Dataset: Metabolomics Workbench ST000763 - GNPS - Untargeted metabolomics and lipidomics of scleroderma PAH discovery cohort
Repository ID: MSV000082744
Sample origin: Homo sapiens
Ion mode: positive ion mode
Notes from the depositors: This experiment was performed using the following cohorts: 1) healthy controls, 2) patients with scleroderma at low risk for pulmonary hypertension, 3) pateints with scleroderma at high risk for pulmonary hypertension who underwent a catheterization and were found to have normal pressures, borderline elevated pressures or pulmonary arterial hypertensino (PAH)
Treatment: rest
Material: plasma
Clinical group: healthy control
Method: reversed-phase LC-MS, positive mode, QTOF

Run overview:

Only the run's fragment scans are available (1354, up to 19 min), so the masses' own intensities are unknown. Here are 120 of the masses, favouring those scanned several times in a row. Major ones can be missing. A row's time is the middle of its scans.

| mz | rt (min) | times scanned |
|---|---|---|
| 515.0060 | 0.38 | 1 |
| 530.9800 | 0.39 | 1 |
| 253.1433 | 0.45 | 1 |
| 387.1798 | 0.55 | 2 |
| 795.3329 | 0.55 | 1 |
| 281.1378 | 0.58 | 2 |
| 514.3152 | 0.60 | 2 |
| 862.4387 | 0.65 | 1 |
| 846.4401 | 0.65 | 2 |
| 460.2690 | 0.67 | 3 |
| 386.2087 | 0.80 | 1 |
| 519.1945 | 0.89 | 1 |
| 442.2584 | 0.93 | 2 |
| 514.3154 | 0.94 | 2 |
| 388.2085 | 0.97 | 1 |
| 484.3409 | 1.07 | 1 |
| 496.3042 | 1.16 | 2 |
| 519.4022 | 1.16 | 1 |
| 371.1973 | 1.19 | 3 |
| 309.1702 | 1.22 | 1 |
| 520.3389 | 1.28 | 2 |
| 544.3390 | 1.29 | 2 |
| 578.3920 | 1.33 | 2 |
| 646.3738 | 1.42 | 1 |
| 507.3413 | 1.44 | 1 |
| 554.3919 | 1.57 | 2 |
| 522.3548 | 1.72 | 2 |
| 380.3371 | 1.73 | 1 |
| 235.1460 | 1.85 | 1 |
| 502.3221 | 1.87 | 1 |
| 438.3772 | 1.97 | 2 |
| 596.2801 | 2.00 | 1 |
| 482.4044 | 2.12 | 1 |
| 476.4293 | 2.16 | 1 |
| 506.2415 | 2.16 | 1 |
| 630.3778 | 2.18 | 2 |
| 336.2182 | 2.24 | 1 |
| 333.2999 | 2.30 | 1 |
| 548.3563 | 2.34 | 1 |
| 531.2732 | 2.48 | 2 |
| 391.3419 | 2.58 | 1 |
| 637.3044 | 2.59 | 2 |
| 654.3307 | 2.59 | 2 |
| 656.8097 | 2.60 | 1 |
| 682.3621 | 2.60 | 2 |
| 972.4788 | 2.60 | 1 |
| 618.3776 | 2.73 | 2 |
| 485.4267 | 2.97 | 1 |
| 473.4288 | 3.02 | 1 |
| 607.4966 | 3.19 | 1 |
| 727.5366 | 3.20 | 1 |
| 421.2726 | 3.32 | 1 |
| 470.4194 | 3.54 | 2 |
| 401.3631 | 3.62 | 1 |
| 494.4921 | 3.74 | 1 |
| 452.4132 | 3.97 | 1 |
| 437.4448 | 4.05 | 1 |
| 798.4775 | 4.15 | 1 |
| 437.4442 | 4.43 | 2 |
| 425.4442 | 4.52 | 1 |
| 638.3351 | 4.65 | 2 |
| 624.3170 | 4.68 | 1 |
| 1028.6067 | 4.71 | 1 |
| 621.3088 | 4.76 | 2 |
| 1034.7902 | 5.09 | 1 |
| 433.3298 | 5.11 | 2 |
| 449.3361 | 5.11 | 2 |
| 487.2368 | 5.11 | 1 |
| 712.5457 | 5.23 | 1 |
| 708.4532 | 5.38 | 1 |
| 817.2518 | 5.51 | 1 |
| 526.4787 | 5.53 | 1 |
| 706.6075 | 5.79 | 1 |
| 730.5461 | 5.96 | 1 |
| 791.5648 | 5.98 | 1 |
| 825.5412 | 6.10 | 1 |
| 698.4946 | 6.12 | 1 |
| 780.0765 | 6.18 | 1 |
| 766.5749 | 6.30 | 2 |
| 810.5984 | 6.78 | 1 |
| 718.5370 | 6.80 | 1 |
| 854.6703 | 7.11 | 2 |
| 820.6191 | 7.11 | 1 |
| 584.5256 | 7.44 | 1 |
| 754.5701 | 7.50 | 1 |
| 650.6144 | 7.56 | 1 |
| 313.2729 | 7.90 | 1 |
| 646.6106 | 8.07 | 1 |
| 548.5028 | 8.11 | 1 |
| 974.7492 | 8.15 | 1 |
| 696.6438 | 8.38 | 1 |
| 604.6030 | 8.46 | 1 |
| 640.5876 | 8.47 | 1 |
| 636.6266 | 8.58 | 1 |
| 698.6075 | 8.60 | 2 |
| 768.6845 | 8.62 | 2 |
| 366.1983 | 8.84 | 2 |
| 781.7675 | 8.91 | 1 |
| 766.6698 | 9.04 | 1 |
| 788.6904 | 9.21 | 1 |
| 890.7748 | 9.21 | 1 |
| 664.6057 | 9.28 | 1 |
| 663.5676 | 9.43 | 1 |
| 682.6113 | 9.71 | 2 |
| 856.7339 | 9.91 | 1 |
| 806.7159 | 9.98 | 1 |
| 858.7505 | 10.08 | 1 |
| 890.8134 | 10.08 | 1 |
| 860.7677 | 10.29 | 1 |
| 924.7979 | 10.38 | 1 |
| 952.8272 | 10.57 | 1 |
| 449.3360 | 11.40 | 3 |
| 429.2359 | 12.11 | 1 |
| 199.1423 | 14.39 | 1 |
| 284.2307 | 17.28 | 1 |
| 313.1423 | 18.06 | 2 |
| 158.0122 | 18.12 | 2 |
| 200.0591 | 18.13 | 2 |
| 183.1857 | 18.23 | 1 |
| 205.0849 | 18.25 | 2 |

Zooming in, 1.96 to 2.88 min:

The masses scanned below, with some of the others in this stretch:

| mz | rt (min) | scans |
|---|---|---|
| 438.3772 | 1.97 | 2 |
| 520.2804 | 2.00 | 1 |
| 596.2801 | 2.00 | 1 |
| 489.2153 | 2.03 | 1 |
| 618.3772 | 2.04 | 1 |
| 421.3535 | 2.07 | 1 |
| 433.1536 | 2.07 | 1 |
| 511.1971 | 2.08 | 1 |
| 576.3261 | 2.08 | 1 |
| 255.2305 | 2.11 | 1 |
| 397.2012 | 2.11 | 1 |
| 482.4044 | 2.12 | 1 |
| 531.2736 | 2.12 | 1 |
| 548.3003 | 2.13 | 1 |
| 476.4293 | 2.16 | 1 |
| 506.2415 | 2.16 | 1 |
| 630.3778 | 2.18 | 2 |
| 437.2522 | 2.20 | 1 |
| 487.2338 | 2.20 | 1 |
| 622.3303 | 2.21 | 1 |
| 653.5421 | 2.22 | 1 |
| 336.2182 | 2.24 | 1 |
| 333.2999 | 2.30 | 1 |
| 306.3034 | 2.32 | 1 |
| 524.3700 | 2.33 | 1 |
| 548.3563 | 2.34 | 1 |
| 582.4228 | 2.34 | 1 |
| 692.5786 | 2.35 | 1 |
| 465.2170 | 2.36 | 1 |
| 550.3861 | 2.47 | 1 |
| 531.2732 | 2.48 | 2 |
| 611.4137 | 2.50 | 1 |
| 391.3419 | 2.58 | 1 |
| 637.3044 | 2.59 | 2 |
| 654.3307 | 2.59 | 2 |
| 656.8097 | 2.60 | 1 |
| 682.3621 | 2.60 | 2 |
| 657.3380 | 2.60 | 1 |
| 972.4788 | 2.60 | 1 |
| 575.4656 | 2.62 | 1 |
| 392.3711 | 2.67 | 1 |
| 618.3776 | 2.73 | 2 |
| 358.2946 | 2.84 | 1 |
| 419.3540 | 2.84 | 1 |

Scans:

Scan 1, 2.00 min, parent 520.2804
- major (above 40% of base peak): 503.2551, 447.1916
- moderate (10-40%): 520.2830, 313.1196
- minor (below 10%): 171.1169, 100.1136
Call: Losses from the precursor: NH3 to 503.2551. Ranked ion formulas (unconfirmed): C28H43NO6P+ 0.25; C30H38N3O5+ 0.24.

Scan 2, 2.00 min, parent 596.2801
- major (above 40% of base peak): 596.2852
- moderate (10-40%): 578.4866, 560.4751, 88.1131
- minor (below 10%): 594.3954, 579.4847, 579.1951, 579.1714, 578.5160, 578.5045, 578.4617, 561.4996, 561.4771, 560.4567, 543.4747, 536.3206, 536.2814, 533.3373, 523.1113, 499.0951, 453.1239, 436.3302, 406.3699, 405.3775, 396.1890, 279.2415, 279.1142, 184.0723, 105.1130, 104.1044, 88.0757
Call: By mass alone: 88.1131 C5H14N+, 88.0757 C4H10NO+.

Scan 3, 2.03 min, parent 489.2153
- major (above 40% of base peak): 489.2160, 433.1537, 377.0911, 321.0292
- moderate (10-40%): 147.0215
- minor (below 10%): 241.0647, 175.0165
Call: Ion formula probably C23H39O7P2+. Another ion of the same compound would help confirm this.
Annotated peaks:
- 147.0215 C5H8O3P+
- 321.0292 C11H15O7P2+ loss of C12H24
- 377.0911 C15H23O7P2+ loss of C8H16
- 433.1537 C19H31O7P2+ loss of C4H8
- 489.2160 C23H39O7P2+ precursor

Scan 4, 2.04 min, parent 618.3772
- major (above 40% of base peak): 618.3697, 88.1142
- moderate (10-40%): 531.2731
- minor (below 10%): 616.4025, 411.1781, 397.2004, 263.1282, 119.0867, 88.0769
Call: By mass alone: 119.0867 C9H11+, 88.0769 C4H10NO+.

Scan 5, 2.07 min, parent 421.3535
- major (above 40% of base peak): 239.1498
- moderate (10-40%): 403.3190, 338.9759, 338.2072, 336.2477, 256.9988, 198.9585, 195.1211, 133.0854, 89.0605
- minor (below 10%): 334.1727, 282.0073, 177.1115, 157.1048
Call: By mass alone: 89.0605 C4H9O2+. Often a marker: 89.0605 (polyethylene glycol unit); isomers are possible. Ranked ion formulas (unconfirmed): C23H49O6+ 0.09.

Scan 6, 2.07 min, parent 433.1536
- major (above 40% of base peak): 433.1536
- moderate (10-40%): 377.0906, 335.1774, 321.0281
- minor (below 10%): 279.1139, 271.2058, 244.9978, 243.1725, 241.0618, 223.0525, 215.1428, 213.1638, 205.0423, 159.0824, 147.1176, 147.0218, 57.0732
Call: Ion formula probably C24H27NaO4P+. Another ion of the same compound would help confirm this.
Annotated peaks:
- 147.1176 C11H15+
- 213.1638 C16H21+
- 215.1428 C15H19O+
- 244.9978 C10H7NaO4P+ loss of C14H20
- 321.0281 C16H11NaO4P+ loss of C8H16
- 377.0906 C20H19NaO4P+ loss of C4H8
- 433.1536 C24H27NaO4P+ precursor

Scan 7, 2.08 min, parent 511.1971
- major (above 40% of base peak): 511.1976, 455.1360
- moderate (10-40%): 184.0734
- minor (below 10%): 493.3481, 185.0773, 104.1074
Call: Ion C23H38NaO7P2+, likely [M+Na]+ of C23H38O7P2; structure open. Another ion of the same compound would help confirm this.
Annotated peaks:
- 455.1360 C19H30NaO7P2+ loss of C4H8
- 511.1976 C23H38NaO7P2+ precursor

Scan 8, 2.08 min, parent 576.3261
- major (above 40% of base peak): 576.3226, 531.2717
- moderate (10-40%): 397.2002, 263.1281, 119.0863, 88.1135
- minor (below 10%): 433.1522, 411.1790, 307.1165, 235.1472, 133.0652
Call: Losses from the precursor: C2H7N to 531.2717. By mass alone: 119.0863 C9H11+.

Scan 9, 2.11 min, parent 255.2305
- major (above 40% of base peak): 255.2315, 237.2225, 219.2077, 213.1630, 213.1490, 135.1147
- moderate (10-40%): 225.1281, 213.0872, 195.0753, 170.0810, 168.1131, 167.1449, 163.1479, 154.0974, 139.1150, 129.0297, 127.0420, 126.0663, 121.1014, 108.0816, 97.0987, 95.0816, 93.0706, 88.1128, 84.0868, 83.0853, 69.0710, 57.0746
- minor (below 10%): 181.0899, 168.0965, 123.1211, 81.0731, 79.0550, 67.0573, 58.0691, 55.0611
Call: Composition C16H31O2+; not identified further.

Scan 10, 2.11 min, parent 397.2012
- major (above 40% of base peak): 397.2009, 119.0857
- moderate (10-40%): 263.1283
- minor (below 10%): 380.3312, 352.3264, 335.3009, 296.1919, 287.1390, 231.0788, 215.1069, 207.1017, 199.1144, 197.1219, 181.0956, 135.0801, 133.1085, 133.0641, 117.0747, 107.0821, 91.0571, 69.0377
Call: Ion formula probably C24H29O5+.
Candidates for C24H30O6 [M+H-H2O]+, with the chance of each:
- 17% Dimethyldibenzylidene sorbitol, Cc1ccc(C2OC3COC(c4ccc(C)c(C)c4)OC3C(C(O)CO)O2)cc1C
- 83% none of these
Annotated peaks:
- 119.0857 C9H11+
- 133.0641 C9H9O+
- 135.0801 C9H11O+
- 207.1017 C12H15O3+ loss of C12H14O2
- 215.1069 C14H15O2+ loss of C10H14O3
- 263.1283 C15H19O4+ loss of C9H10O
- 397.2009 C24H29O5+ precursor

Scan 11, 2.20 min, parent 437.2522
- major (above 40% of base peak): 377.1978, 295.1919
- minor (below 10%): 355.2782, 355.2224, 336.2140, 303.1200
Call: Ion formula probably C25H33N4O3+.
Annotated peaks:
- 295.1919 C18H23N4+ loss of C7H10O3
- 377.1978 C22H25N4O2+ loss of C3H8O

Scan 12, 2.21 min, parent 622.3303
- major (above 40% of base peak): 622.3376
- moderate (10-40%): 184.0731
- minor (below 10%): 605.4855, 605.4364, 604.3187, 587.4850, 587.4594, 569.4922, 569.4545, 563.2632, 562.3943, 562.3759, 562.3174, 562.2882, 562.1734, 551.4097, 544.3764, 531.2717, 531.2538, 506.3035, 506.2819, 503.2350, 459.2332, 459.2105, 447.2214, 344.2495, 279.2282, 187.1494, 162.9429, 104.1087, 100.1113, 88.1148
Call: Losses from the precursor: C3H9NO2 to 531.2717. By mass alone: 100.1113 C6H14N+. Ranked ion formulas (unconfirmed): C29H53NO11P+ 0.13.

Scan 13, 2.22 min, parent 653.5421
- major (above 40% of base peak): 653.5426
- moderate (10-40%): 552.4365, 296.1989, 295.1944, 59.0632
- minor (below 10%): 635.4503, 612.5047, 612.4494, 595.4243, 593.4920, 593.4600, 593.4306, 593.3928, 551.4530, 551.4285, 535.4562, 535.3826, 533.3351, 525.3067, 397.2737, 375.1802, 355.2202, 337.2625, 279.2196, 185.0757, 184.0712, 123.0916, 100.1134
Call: Ion formula probably C38H73N2O6+. Another ion of the same compound would help confirm this.
Annotated peaks:
- 100.1134 C6H14N+
- 123.0916 C7H11N2+
- 295.1944 C20H25NO+•
- 296.1989 C17H28O4+•
- 551.4285 C33H59O6+ loss of C5H14N2
- 552.4365 C33H60O6+•
- 593.4920 C35H65N2O5+ loss of C3H8O
- 653.5426 C38H73N2O6+ precursor

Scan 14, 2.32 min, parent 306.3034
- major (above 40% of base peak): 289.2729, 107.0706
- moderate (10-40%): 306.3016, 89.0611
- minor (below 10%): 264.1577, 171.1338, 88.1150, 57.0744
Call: By mass alone: 89.0611 C4H9O2+. Often a marker: 89.0611 (polyethylene glycol unit); isomers are possible.

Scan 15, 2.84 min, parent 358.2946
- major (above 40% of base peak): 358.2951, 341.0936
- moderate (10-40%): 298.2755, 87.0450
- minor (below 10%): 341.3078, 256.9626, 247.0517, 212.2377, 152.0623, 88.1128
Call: Ion formula probably C20H40NO4+.

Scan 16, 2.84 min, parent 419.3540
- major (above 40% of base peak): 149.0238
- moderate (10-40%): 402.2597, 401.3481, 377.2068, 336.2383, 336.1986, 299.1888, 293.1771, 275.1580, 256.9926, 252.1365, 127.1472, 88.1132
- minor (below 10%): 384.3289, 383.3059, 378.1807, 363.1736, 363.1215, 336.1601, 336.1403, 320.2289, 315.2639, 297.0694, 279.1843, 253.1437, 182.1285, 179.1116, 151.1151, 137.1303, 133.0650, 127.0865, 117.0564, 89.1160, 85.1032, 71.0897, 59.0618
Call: Ion formula probably C24H51O3S+.

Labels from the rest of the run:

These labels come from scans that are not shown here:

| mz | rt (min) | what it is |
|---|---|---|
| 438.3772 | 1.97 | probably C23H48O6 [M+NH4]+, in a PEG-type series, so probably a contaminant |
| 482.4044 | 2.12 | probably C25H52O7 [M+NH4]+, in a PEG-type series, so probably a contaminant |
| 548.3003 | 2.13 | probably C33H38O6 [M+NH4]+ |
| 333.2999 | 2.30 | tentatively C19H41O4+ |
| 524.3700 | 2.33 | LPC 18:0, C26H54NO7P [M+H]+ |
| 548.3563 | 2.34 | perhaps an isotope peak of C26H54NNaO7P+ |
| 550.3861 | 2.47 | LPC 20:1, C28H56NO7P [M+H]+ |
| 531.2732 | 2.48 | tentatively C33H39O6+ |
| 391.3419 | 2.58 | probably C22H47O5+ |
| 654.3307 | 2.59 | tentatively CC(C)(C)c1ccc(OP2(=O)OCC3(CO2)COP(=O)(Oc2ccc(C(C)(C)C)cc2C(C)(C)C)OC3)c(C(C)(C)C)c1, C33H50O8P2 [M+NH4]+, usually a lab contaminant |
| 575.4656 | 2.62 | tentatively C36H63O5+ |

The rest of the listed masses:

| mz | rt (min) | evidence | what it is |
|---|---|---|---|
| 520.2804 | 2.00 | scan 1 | no label |
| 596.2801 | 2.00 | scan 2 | no label |
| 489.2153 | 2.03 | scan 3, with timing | probably [M+H]+ of the molecule that gives 511.1971 (C23H38O7P2) |
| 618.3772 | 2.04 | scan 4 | no label |
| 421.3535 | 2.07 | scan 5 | no label |
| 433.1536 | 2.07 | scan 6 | tentatively C24H27NaO4P+ |
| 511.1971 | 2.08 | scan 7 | probably C23H38O7P2 [M+Na]+ |
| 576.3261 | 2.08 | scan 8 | no label |
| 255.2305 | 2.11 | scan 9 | probably C16H31O2+ |
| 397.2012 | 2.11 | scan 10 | tentatively C24H29O5+ |
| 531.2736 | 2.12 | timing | probably [M+H]+ of the molecule that gives 548.3003 (C33H38O6) |
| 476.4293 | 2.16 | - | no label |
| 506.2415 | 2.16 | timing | probably [M+NH4]+ of the molecule that gives 511.1971 (C23H38O7P2) |
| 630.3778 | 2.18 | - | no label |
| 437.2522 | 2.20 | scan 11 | tentatively C25H33N4O3+ |
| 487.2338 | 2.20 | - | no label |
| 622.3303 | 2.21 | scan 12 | no label |
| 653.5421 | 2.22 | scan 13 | tentatively C38H73N2O6+ |
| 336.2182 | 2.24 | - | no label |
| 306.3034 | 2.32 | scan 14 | no label |
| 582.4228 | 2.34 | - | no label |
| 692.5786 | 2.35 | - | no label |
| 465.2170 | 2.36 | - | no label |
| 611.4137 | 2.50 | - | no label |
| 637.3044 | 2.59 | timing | probably [M+H]+ of the molecule that gives 654.3307 (C33H50O8P2), usually a lab contaminant |
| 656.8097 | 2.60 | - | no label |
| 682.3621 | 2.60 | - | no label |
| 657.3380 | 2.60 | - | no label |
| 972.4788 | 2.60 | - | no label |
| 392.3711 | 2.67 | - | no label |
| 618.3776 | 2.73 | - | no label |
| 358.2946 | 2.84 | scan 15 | tentatively C20H40NO4+ |
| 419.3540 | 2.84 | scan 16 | tentatively C24H51O3S+ |

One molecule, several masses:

- At 2.08 min, 3 masses probably come from one molecule, C23H38O7P2: 511.1971 [M+Na]+, 489.2153 [M+H]+ and 506.2415 [M+NH4]+.
- At 2.13 min, 2 masses probably come from one molecule, C33H38O6: 548.3003 [M+NH4]+ and 531.2736 [M+H]+.
- At 2.59 min, 2 masses probably come from one molecule, tentatively CC(C)(C)c1ccc(OP2(=O)OCC3(CO2)COP(=O)(Oc2ccc(C(C)(C)C)cc2C(C)(C)C)OC3)c(C(C)(C)C)c1 (C33H50O8P2), usually a lab contaminant: 654.3307 [M+NH4]+ and 637.3044 [M+H]+.